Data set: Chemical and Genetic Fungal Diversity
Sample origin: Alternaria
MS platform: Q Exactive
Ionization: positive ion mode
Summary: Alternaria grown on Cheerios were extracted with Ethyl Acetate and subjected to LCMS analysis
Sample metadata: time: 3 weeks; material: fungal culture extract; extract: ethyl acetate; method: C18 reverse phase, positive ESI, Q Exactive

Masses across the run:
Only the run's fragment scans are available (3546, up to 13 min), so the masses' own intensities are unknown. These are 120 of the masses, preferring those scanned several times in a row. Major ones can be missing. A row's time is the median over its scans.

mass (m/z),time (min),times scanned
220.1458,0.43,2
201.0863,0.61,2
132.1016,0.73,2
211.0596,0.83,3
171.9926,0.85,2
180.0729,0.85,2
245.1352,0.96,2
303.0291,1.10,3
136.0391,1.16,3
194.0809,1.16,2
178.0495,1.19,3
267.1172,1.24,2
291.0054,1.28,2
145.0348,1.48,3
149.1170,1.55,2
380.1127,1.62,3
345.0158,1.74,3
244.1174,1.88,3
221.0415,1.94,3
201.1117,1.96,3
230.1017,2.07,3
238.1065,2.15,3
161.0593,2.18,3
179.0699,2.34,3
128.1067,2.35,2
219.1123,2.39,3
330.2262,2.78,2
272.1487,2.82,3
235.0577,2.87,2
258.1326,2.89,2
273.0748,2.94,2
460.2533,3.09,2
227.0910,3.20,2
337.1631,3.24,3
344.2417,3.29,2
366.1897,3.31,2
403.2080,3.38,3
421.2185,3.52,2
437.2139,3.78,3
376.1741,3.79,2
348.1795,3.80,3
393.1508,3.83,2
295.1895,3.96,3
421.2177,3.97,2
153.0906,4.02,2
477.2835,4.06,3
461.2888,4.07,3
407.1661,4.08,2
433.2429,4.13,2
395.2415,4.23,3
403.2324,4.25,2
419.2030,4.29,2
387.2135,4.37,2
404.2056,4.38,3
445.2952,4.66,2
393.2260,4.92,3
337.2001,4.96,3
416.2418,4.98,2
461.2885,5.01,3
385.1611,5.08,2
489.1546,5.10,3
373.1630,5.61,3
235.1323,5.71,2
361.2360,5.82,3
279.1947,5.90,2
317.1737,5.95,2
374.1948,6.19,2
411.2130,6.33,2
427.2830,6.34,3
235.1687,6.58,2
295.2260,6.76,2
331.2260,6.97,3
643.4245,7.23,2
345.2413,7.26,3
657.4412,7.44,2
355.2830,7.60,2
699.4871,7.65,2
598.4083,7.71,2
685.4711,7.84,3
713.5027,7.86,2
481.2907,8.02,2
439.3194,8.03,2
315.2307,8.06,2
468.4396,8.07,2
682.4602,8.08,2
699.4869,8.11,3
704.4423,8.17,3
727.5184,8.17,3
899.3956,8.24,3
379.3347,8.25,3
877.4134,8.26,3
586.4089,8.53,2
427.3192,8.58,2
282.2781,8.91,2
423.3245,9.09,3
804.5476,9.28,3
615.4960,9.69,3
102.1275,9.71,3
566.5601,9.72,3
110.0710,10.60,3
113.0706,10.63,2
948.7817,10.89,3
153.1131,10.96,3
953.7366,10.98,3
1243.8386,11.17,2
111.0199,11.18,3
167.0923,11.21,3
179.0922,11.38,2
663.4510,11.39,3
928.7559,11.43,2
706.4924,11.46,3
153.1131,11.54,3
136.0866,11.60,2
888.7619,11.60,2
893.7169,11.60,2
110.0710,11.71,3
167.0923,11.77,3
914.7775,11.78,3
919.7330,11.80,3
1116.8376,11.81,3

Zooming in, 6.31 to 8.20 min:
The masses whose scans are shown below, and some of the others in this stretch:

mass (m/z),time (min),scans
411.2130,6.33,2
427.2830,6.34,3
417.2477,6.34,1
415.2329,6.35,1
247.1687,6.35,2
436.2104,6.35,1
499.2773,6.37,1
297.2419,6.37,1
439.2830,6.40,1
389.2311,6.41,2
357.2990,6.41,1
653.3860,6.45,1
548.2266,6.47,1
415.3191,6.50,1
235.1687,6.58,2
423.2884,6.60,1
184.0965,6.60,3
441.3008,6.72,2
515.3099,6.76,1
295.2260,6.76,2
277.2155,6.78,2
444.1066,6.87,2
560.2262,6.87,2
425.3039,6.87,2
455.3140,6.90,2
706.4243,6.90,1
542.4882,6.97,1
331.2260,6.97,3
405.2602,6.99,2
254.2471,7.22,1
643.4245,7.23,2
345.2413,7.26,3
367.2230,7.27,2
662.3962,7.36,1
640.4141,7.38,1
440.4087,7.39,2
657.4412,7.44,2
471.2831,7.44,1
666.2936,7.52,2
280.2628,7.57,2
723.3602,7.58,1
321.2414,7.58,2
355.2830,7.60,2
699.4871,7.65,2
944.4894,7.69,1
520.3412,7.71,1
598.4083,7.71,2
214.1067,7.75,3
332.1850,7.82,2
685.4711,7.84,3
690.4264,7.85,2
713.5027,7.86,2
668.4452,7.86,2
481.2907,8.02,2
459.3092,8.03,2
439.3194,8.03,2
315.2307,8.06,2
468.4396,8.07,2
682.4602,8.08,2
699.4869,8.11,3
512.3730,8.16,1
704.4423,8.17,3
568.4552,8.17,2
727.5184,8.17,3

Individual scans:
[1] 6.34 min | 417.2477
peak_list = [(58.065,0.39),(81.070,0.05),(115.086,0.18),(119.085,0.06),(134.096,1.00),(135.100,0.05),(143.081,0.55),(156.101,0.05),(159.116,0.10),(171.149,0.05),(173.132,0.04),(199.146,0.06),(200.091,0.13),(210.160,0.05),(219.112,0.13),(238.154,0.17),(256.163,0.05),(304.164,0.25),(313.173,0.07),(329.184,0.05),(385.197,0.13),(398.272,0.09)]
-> C22H33N4O4+; most likely C22H32N4O4 as [M+H]+. No structure assigned.
Assigned peaks: 58.065 C3H8N+; 81.070 C6H9+; 115.086 C5H11N2O+; 119.085 C9H11+; 134.096 C9H12N+; 143.081 C6H11N2O2+; 156.101 C8H14NO2+; 159.116 C12H15+; 171.149 C9H19N2O+; 173.132 C13H17+; 200.091 C9H14NO4+; 210.160 C11H20N3O+; 219.112 C12H15N2O2+; 238.154 C12H20N3O2+; 304.164 C16H22N3O3+
Ranked candidates for C22H32N4O4 [M+H]+: CC(C)CC1N=C(O)C(C)N(C)C(=O)CN=C(O)C(Cc2ccccc2)N(C)C1=O: 0.11; something else: 0.89

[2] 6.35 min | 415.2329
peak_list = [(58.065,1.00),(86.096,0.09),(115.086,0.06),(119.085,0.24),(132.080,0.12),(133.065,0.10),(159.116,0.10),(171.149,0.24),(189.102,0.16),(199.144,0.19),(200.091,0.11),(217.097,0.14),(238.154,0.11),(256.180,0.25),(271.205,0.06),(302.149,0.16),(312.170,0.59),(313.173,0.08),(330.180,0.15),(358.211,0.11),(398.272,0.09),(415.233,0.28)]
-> C22H30N4O4, [M+H]+: Tentoxin or an isomer (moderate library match). C(=C1C(=O)NCC(=O)N(C)C(C)C(=O)NC(CC(C)C)C(=O)N1C)c1ccccc1.
Assigned peaks: 58.065 C3H8N+; 86.096 C5H12N+; 115.086 C5H11N2O+; 132.080 C9H10N+; 171.149 C9H19N2O+; 189.102 C11H13N2O+; 199.144 C10H19N2O2+; 217.097 C12H13N2O2+; 238.154 C12H20N3O2+; 256.180 C16H22N3+; 302.149 C16H20N3O3+; 312.170 C18H22N3O2+; 330.180 C18H24N3O3+; 358.211 C20H28N3O3+; 415.233 C22H31N4O4+ precursor

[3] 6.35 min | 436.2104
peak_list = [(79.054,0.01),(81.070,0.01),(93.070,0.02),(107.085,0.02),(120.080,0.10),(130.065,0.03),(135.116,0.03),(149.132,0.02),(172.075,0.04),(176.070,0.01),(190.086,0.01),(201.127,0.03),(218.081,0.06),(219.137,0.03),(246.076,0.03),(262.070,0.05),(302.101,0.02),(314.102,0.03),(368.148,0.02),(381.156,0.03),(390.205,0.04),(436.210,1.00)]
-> The ion is C26H30NO5+.
Assigned peaks: 79.054 C6H7+; 81.070 C6H9+; 93.070 C7H9+; 107.085 C8H11+; 120.080 C8H10N+; 130.065 C9H8N+; 135.116 C10H15+; 149.132 C11H17+; 172.075 C11H10NO+; 176.070 C10H10NO2+; 190.086 C11H12NO2+; 201.127 C14H17O+; 218.081 C12H12NO3+; 219.137 C14H19O2+; 246.076 C13H12NO4+; 262.070 C13H12NO5+; 302.101 C16H16NO5+; 314.102 C17H16NO5+; 368.148 C21H22NO5+; 381.156 C22H23NO5+•; 390.205 C25H28NO3+; 436.210 C26H30NO5+ precursor

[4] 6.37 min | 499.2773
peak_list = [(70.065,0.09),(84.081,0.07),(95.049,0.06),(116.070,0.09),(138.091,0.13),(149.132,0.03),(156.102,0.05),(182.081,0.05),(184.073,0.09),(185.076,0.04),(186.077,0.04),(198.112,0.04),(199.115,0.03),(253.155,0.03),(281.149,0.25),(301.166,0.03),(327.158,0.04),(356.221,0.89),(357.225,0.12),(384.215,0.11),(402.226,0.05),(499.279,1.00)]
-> C28H39N2O6+; most likely C28H38N2O6 as [M+H]+. No structure assigned.
Assigned peaks: 70.065 C4H8N+; 84.081 C5H10N+; 95.049 C6H7O+; 116.070 C5H10NO2+; 138.091 C8H12NO+; 156.102 C8H14NO2+; 182.081 C9H12NO3+; 198.112 C10H16NO3+; 281.149 C14H21N2O4+; 327.158 C20H23O4+; 356.221 C22H30NO3+; 384.215 C23H30NO4+; 402.226 C23H32NO5+; 499.279 C28H39N2O6+ precursor

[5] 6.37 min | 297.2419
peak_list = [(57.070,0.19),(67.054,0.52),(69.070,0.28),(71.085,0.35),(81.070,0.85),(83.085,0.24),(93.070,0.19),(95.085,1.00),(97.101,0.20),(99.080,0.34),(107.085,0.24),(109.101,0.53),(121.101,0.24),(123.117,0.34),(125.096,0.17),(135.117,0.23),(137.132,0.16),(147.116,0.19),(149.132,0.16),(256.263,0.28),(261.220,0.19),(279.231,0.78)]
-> The ion is C18H33O3+.
Assigned peaks: 57.070 C4H9+; 67.054 C5H7+; 69.070 C5H9+; 71.085 C5H11+; 81.070 C6H9+; 83.085 C6H11+; 93.070 C7H9+; 95.085 C7H11+; 97.101 C7H13+; 99.080 C6H11O+; 107.085 C8H11+; 109.101 C8H13+; 121.101 C9H13+; 123.117 C9H15+; 125.096 C8H13O+; 135.117 C10H15+; 137.132 C10H17+; 147.116 C11H15+; 149.132 C11H17+; 261.220 C18H29O+; 279.231 C18H31O2+

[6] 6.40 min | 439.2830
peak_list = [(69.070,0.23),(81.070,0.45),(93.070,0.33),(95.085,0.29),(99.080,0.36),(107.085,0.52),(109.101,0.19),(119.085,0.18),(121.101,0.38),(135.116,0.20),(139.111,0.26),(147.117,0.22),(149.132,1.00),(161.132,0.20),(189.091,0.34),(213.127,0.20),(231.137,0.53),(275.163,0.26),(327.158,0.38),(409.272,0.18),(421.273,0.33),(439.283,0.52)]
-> The ion is C28H39O4+.
Assigned peaks: 69.070 C5H9+; 81.070 C6H9+; 93.070 C7H9+; 95.085 C7H11+; 99.080 C6H11O+; 107.085 C8H11+; 109.101 C8H13+; 119.085 C9H11+; 121.101 C9H13+; 135.116 C10H15+; 139.111 C9H15O+; 147.117 C11H15+; 149.132 C11H17+; 161.132 C12H17+; 189.091 C12H13O2+; 213.127 C15H17O+; 231.137 C15H19O2+; 275.163 C17H23O3+; 327.158 C20H23O4+; 409.272 C27H37O3+; 421.273 C28H37O3+; 439.283 C28H39O4+ precursor

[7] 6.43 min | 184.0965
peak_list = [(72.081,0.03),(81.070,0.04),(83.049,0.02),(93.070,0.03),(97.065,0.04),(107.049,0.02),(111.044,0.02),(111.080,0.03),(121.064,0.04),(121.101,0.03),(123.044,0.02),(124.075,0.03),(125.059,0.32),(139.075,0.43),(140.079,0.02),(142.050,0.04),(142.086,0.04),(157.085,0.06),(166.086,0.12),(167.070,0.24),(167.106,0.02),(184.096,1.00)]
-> C9H14NO3+; most likely C9H13NO3 as [M+H]+. No structure assigned.
Assigned peaks: 72.081 C4H10N+; 81.070 C6H9+; 83.049 C5H7O+; 93.070 C7H9+; 97.065 C6H9O+; 111.080 C7H11O+; 121.064 C8H9O+; 123.044 C7H7O2+; 124.075 C7H10NO+; 125.059 C7H9O2+; 139.075 C8H11O2+; 142.050 C6H8NO3+; 142.086 C7H12NO2+; 157.085 C8H13O3+; 166.086 C9H12NO2+; 167.070 C9H11O3+; 184.096 C9H14NO3+ precursor
Ranked candidates for C9H13NO3 [M+H]+: 3-Aipta, CC(=O)C1=C(O)C(C(C)C)NC1=O: 0.15; something else: 0.85

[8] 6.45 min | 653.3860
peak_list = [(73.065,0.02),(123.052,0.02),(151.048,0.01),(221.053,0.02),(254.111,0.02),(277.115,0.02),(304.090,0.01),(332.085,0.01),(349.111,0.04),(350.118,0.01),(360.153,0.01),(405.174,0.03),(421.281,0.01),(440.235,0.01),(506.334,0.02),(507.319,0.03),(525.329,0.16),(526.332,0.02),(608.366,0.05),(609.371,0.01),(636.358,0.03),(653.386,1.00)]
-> C34H54N4NaO7+; most likely C34H54N4O7 as [M+Na]+. No structure assigned.
Assigned peaks: 73.065 C4H9O+; 123.052 C4H8N2NaO+; 151.048 C5H8N2NaO2+; 221.053 C8H10N2NaO4+; 277.115 C12H18N2NaO4+; 304.090 C12H15N3NaO5+; 332.085 C13H15N3NaO6+; 349.111 C13H18N4NaO6+; 350.118 C24H16NO2+; 360.153 C16H23N3NaO5+; 405.174 C17H26N4NaO6+; 440.235 C19H35N3NaO7+; 506.334 C29H45N3NaO3+; 608.366 C33H51N3NaO6+; 636.358 C34H51N3NaO7+; 653.386 C34H54N4NaO7+ precursor

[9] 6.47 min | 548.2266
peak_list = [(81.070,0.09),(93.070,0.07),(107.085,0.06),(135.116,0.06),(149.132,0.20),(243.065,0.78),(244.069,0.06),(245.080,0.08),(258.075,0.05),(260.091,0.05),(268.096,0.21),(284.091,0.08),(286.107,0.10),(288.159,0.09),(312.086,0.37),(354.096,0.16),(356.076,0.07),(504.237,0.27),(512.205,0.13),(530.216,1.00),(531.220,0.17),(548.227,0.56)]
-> Best ion formula, uncertain: C31H34NO8+.
Assigned peaks: 81.070 C6H9+; 93.070 C7H9+; 107.085 C8H11+; 135.116 C10H15+; 149.132 C11H17+; 243.065 C14H11O4+; 245.080 C14H13O4+; 258.075 C14H12NO4+; 260.091 C14H14NO4+; 268.096 C16H14NO3+; 284.091 C16H14NO4+; 286.107 C16H16NO4+; 288.159 C17H22NO3+; 312.086 C17H14NO5+; 354.096 C19H16NO6+; 356.076 C18H14NO7+; 504.237 C30H34NO6+; 512.205 C31H30NO6+; 530.216 C31H32NO7+; 548.227 C31H34NO8+ precursor

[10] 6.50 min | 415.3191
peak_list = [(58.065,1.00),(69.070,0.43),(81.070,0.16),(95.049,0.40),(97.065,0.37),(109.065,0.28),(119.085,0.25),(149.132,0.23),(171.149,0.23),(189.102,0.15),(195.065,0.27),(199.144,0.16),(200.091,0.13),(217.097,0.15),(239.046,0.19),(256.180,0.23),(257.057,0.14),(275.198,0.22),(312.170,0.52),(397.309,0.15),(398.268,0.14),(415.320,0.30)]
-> The ion is C27H43O3+. This scan alone may not settle the call.

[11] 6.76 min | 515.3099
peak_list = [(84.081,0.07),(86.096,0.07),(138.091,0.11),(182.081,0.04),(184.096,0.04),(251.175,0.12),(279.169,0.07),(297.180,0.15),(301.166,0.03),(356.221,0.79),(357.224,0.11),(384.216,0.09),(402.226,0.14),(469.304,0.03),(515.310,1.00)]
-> Best ion formula, uncertain: C29H43N2O6+.
Assigned peaks: 84.081 C5H10N+; 86.096 C5H12N+; 138.091 C8H12NO+; 182.081 C9H12NO3+; 184.096 C9H14NO3+; 251.175 C14H23N2O2+; 279.169 C15H23N2O3+; 297.180 C15H25N2O4+; 356.221 C22H30NO3+; 384.216 C23H30NO4+; 402.226 C23H32NO5+; 469.304 C28H41N2O4+; 515.310 C29H43N2O6+ precursor

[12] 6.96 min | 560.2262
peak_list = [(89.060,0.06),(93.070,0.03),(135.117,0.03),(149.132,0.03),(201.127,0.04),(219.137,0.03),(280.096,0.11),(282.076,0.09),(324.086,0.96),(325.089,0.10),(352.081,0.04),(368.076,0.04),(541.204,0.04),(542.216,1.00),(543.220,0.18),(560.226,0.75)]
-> Level 4: C32H33NO8 | [M+H]+.
Assigned peaks: 280.096 C17H14NO3+; 282.076 C16H12NO4+; 324.086 C18H14NO5+; 368.076 C19H14NO7+; 542.216 C32H32NO7+; 560.226 C32H34NO8+ precursor

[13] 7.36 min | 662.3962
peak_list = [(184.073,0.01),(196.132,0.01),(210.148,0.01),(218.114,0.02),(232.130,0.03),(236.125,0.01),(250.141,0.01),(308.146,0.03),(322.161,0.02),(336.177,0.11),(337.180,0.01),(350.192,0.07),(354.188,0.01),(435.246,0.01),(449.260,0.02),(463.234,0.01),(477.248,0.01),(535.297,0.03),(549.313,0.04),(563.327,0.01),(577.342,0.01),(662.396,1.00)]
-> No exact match. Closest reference: a known compound, CCC(C)C1C(=O)OC(C(C)C)C(=O)N(C)C(C(C)C)C(=O)OC(C(C)C)C(=O)N(C)C(C(C)C)C(=O)OC(CC(C)C)C(=O)N1C ([M+Na]+ 690.4300), shifted by -28.0313 (-C2H4). That gives C33H57N3O9 ([M+Na]+). The formula is firmer than the structure.
Assigned peaks: 196.132 C11H18NO2+; 210.148 C12H20NO2+; 218.114 C11H17NNaO2+; 232.130 C12H19NNaO2+; 236.125 C11H19NNaO3+; 250.141 C12H21NNaO3+; 308.146 C14H23NNaO5+; 354.188 C16H29NNaO6+; 435.246 C21H36N2NaO6+; 449.260 C22H38N2NaO6+; 535.297 C26H44N2NaO8+; 549.313 C27H46N2NaO8+; 563.327 C28H48N2NaO8+; 662.396 C33H57N3NaO9+ precursor

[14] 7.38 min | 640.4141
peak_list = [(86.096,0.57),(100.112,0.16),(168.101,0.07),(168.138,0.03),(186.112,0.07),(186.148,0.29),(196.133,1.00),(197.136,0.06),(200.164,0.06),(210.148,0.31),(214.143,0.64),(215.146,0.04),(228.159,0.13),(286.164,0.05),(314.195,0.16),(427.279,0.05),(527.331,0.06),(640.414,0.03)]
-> Appears at about the same time as scan 13, and together they fit one molecule, C33H57N3O9, as [M+Na]+ there and [M+H]+ here. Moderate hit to Enniatin B, CC(C)C1OC(=O)C(C(C)C)N(C)C(=O)C(C(C)C)OC(=O)C(C(C)C)N(C)C(=O)C(C(C)C)OC(=O)C(C(C)C)N(C)C1=O; C33H57N3O9 as [M+H]+. The formula is firmer than the structure.
Assigned peaks: 86.096 C5H12N+; 168.138 C10H18NO+; 186.148 C10H20NO2+; 196.133 C11H18NO2+; 214.143 C11H20NO3+; 314.195 C16H28NO5+; 427.279 C22H39N2O6+; 527.331 C27H47N2O8+; 640.414 C33H58N3O9+ precursor

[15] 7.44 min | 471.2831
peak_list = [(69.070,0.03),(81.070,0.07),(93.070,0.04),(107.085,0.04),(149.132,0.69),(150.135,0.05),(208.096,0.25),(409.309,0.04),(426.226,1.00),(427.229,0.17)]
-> Neutral losses: C2H7N to 426.226. Fragments with one fitting formula: 149.132 C11H17+, 81.070 C6H9+. Ranked ion formulas (unconfirmed): C27H39N2O5+ 0.11.

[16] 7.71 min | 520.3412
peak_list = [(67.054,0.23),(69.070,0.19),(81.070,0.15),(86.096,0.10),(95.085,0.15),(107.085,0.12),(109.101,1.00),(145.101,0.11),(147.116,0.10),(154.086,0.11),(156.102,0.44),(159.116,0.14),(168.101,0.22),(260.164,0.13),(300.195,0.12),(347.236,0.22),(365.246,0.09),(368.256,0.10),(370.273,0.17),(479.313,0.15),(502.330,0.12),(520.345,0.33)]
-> The ion is best explained as C33H46NO4+.
Assigned peaks: 67.054 C5H7+; 69.070 C5H9+; 81.070 C6H9+; 86.096 C5H12N+; 95.085 C7H11+; 107.085 C8H11+; 109.101 C8H13+; 145.101 C11H13+; 147.116 C11H15+; 154.086 C8H12NO2+; 156.102 C8H14NO2+; 159.116 C12H15+; 168.101 C9H14NO2+; 260.164 C16H22NO2+; 300.195 C19H26NO2+; 347.236 C25H31O+; 365.246 C25H33O2+; 368.256 C24H34NO2+; 370.273 C24H36NO2+; 479.313 C31H43O4+; 502.330 C33H44NO3+; 520.345 C33H46NO4+ precursor

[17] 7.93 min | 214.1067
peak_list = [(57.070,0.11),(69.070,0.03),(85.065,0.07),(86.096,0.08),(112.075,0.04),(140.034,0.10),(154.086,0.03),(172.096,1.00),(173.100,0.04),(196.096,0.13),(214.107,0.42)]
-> The ion is C10H16NO4+.
Assigned peaks: 57.070 C4H9+; 85.065 C5H9O+; 86.096 C5H12N+; 112.075 C6H10NO+; 140.034 C6H6NO3+; 172.096 C8H14NO3+; 196.096 C10H14NO3+; 214.107 C10H16NO4+ precursor

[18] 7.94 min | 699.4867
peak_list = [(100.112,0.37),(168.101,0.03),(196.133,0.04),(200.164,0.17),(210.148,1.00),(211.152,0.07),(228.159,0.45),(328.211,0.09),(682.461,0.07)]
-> Putatively Enniatin A (C36H63N3O9, [M+NH4]+): CCC(C)C1C(=O)OC(C(C)C)C(=O)N(C)C(C(C)CC)C(=O)OC(C(C)C)C(=O)N(C)C(C(C)CC)C(=O)OC(C(C)C)C(=O)N1C Isomers are not excluded.
Assigned peaks: 100.112 C6H14N+; 200.164 C11H22NO2+; 210.148 C12H20NO2+; 228.159 C12H22NO3+; 328.211 C17H30NO5+; 682.461 C36H64N3O9+

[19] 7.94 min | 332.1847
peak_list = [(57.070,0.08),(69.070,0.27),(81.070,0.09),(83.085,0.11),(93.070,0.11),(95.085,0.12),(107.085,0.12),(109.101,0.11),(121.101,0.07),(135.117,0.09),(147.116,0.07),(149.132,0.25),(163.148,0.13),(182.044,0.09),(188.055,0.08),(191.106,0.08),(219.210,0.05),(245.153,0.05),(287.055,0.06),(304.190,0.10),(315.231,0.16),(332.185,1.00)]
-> The ion is C19H26NO4+.
Assigned peaks: 57.070 C4H9+; 69.070 C5H9+; 81.070 C6H9+; 83.085 C6H11+; 93.070 C7H9+; 95.085 C7H11+; 107.085 C8H11+; 109.101 C8H13+; 121.101 C9H13+; 135.117 C10H15+; 147.116 C11H15+; 149.132 C11H17+; 163.148 C12H19+; 182.044 C8H8NO4+; 191.106 C12H15O2+; 245.153 C16H21O2+; 304.190 C18H26NO3+; 332.185 C19H26NO4+ precursor

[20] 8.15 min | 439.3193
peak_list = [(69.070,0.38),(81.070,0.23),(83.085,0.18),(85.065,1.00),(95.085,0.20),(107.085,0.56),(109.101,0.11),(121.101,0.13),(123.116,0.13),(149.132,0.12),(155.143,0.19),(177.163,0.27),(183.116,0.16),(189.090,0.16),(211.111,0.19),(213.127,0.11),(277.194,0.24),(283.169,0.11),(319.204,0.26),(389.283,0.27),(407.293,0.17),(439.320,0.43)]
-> Best ion formula, uncertain: C29H43O3+.
Assigned peaks: 69.070 C5H9+; 81.070 C6H9+; 83.085 C6H11+; 85.065 C5H9O+; 95.085 C7H11+; 107.085 C8H11+; 109.101 C8H13+; 121.101 C9H13+; 123.116 C9H15+; 149.132 C11H17+; 155.143 C10H19O+; 177.163 C13H21+; 183.116 C14H15+; 189.090 C12H13O2+; 211.111 C15H15O+; 213.127 C15H17O+; 277.194 C21H25+; 283.169 C19H23O2+; 389.283 C28H37O+; 407.293 C28H39O2+; 439.320 C29H43O3+ precursor

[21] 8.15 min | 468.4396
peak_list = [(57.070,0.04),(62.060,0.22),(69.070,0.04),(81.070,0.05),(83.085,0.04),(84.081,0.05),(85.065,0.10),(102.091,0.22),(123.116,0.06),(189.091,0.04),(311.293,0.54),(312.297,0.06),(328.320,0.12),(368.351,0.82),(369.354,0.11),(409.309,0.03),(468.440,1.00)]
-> Likely CCCCCCCCCCCCCCCCCC(=O)OCCN1C(C)(C)CC(O)CC1(C)C or a close isomer (C29H57NO3, [M+H]+). Class: Fatty Acyls.
Assigned peaks: 57.070 C4H9+; 62.060 C2H8NO+; 69.070 C5H9+; 81.070 C6H9+; 83.085 C6H11+; 84.081 C5H10N+; 85.065 C5H9O+; 102.091 C5H12NO+; 123.116 C9H15+; 311.293 C20H39O2+; 328.320 C20H42NO2+; 368.351 C23H46NO2+; 468.440 C29H58NO3+ precursor

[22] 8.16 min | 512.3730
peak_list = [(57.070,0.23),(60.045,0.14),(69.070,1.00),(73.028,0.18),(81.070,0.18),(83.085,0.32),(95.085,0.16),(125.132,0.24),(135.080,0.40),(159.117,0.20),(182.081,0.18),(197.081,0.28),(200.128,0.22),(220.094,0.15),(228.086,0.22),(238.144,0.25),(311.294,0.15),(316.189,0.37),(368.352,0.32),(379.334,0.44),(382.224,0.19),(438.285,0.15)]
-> Best ion formula, uncertain: C32H50NO4+. This scan alone may not settle the call.
Assigned peaks: 57.070 C4H9+; 60.045 C2H6NO+; 69.070 C5H9+; 73.028 C3H5O2+; 81.070 C6H9+; 83.085 C6H11+; 95.085 C7H11+; 125.132 C9H17+; 135.080 C9H11O+; 159.117 C12H15+; 182.081 C9H12NO3+; 197.081 C10H13O4+; 200.128 C10H18NO3+; 238.144 C13H20NO3+; 311.294 C20H39O2+; 316.189 C19H26NO3+; 379.334 C28H43+
Ranked candidates for C32H49NO4 [M+H]+: 1-(ergostan-3beta-yl)-aspartate, CC(C)C(C)C=CC(C)C1CCC2C3=CC=C4CC(OC(=O)C(N)CC(=O)O)CCC4(C)C3CCC21C: 0.18; something else: 0.82

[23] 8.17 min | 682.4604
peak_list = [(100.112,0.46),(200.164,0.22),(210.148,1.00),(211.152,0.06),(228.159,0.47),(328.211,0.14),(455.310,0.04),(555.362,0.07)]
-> This mass peaks at the same time as that of scan 18, and the two masses fit one molecule, C36H63N3O9, as [M+NH4]+ there and [M+H]+ here. Enniatin A, C36H63N3O9, [M+H]+, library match (level 2). SMILES CCC(C)C1C(=O)OC(C(C)C)C(=O)N(C)C(C(C)CC)C(=O)OC(C(C)C)C(=O)N(C)C(C(C)CC)C(=O)OC(C(C)C)C(=O)N1C Stereochemistry is not determined.
Assigned peaks: 100.112 C6H14N+; 200.164 C11H22NO2+; 210.148 C12H20NO2+; 228.159 C12H22NO3+; 328.211 C17H30NO5+; 455.310 C24H43N2O6+; 555.362 C29H51N2O8+

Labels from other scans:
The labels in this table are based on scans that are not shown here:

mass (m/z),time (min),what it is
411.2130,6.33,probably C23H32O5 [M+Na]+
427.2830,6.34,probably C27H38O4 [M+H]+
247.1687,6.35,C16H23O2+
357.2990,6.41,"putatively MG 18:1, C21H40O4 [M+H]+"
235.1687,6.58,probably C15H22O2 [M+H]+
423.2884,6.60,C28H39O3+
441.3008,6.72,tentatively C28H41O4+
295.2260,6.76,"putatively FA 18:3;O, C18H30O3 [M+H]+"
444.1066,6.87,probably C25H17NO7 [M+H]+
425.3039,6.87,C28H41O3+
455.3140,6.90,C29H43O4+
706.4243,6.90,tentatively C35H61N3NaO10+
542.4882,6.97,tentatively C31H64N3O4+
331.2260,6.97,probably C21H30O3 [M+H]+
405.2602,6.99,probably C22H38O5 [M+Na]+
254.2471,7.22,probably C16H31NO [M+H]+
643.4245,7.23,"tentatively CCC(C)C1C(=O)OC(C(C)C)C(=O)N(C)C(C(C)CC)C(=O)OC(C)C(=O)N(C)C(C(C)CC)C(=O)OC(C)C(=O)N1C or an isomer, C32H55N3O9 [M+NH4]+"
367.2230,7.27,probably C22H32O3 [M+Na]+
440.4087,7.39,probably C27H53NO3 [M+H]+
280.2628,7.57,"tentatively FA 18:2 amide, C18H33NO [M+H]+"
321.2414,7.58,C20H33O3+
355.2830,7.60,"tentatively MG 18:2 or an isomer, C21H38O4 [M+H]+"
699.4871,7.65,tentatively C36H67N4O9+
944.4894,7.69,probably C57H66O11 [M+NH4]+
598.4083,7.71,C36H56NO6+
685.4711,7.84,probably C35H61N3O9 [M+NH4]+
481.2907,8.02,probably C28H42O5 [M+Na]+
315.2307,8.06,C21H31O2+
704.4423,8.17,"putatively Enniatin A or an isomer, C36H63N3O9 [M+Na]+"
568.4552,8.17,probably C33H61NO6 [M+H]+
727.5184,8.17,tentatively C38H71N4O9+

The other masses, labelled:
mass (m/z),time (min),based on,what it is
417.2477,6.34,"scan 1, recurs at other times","probably C22H32N4O4 [M+H]+ (perhaps background, or a peak's tail)"
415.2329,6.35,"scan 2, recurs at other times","tentatively Tentoxin or an isomer, C22H30N4O4 [M+H]+ (perhaps background, or a peak's tail)"
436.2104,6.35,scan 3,C26H30NO5+
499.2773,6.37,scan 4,probably C28H38N2O6 [M+H]+
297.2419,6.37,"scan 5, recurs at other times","C18H33O3+ (perhaps background, or a peak's tail)"
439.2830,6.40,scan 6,C28H39O4+
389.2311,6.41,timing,probably [M+H]+ of the molecule that gives 411.2130 (C23H32O5)
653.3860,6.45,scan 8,probably C34H54N4O7 [M+Na]+
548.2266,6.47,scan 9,tentatively C31H34NO8+
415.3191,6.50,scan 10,probably C27H43O3+
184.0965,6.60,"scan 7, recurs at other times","probably C9H13NO3 [M+H]+ (perhaps background, or a peak's tail)"
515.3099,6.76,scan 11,tentatively C29H43N2O6+
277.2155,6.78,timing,probably [M+H-H2O]+ of the molecule that gives 295.2260 (putatively FA 18:3;O)
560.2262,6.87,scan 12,probably C32H33NO8 [M+H]+
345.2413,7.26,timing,probably [M+H]+ of the molecule that gives 367.2230 (C22H32O3)
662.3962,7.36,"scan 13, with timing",probably [M+Na]+ of the molecule that gives 640.4141 (tentatively Enniatin B or an isomer)
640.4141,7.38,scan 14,"tentatively Enniatin B or an isomer, C33H57N3O9 [M+H]+"
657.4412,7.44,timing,probably [M+NH4]+ of the molecule that gives 640.4141 (tentatively Enniatin B or an isomer)
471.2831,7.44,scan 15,no label
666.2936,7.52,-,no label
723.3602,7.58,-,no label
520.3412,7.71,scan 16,C33H46NO4+
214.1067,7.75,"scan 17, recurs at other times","C10H16NO4+ (perhaps background, or a peak's tail)"
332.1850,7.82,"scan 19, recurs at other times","C19H26NO4+ (perhaps background, or a peak's tail)"
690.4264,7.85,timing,probably [M+Na]+ of the molecule that gives 685.4711 (C35H61N3O9)
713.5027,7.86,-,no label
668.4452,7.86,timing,probably [M+H]+ of the molecule that gives 685.4711 (C35H61N3O9)
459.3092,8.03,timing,probably [M+H]+ of the molecule that gives 481.2907 (C28H42O5)
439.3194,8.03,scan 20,tentatively C29H43O3+
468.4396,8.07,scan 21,"likely CCCCCCCCCCCCCCCCCC(=O)OCCN1C(C)(C)CC(O)CC1(C)C or an isomer, C29H57NO3 [M+H]+, usually a lab contaminant"
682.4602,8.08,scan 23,"putatively Enniatin A or an isomer, C36H63N3O9 [M+H]+"
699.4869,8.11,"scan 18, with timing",probably [M+NH4]+ of the molecule that gives 682.4602 (putatively Enniatin A or an isomer)
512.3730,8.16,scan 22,tentatively C32H50NO4+

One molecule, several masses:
- At 6.33 min, 2 masses probably come from one molecule, C23H32O5: 411.2130 [M+Na]+ and 389.2311 [M+H]+.
- At 6.76 min, 2 masses probably come from one molecule, putatively FA 18:3;O (C18H30O3): 295.2260 [M+H]+ and 277.2155 [M+H-H2O]+.
- At 7.27 min, 2 masses probably come from one molecule, C22H32O3: 367.2230 [M+Na]+ and 345.2413 [M+H]+.
- At 7.38 min, 3 masses probably come from one molecule, tentatively Enniatin B or an isomer (C33H57N3O9): 640.4141 [M+H]+, 662.3962 [M+Na]+ and 657.4412 [M+NH4]+.
- At 7.84 min, 3 masses probably come from one molecule, C35H61N3O9: 685.4711 [M+NH4]+, 668.4452 [M+H]+ and 690.4264 [M+Na]+.
- At 8.02 min, 2 masses probably come from one molecule, C28H42O5: 481.2907 [M+Na]+ and 459.3092 [M+H]+.
- At 8.08 min, 2 masses probably come from one molecule, putatively Enniatin A or an isomer (C36H63N3O9): 682.4602 [M+H]+ and 699.4869 [M+NH4]+.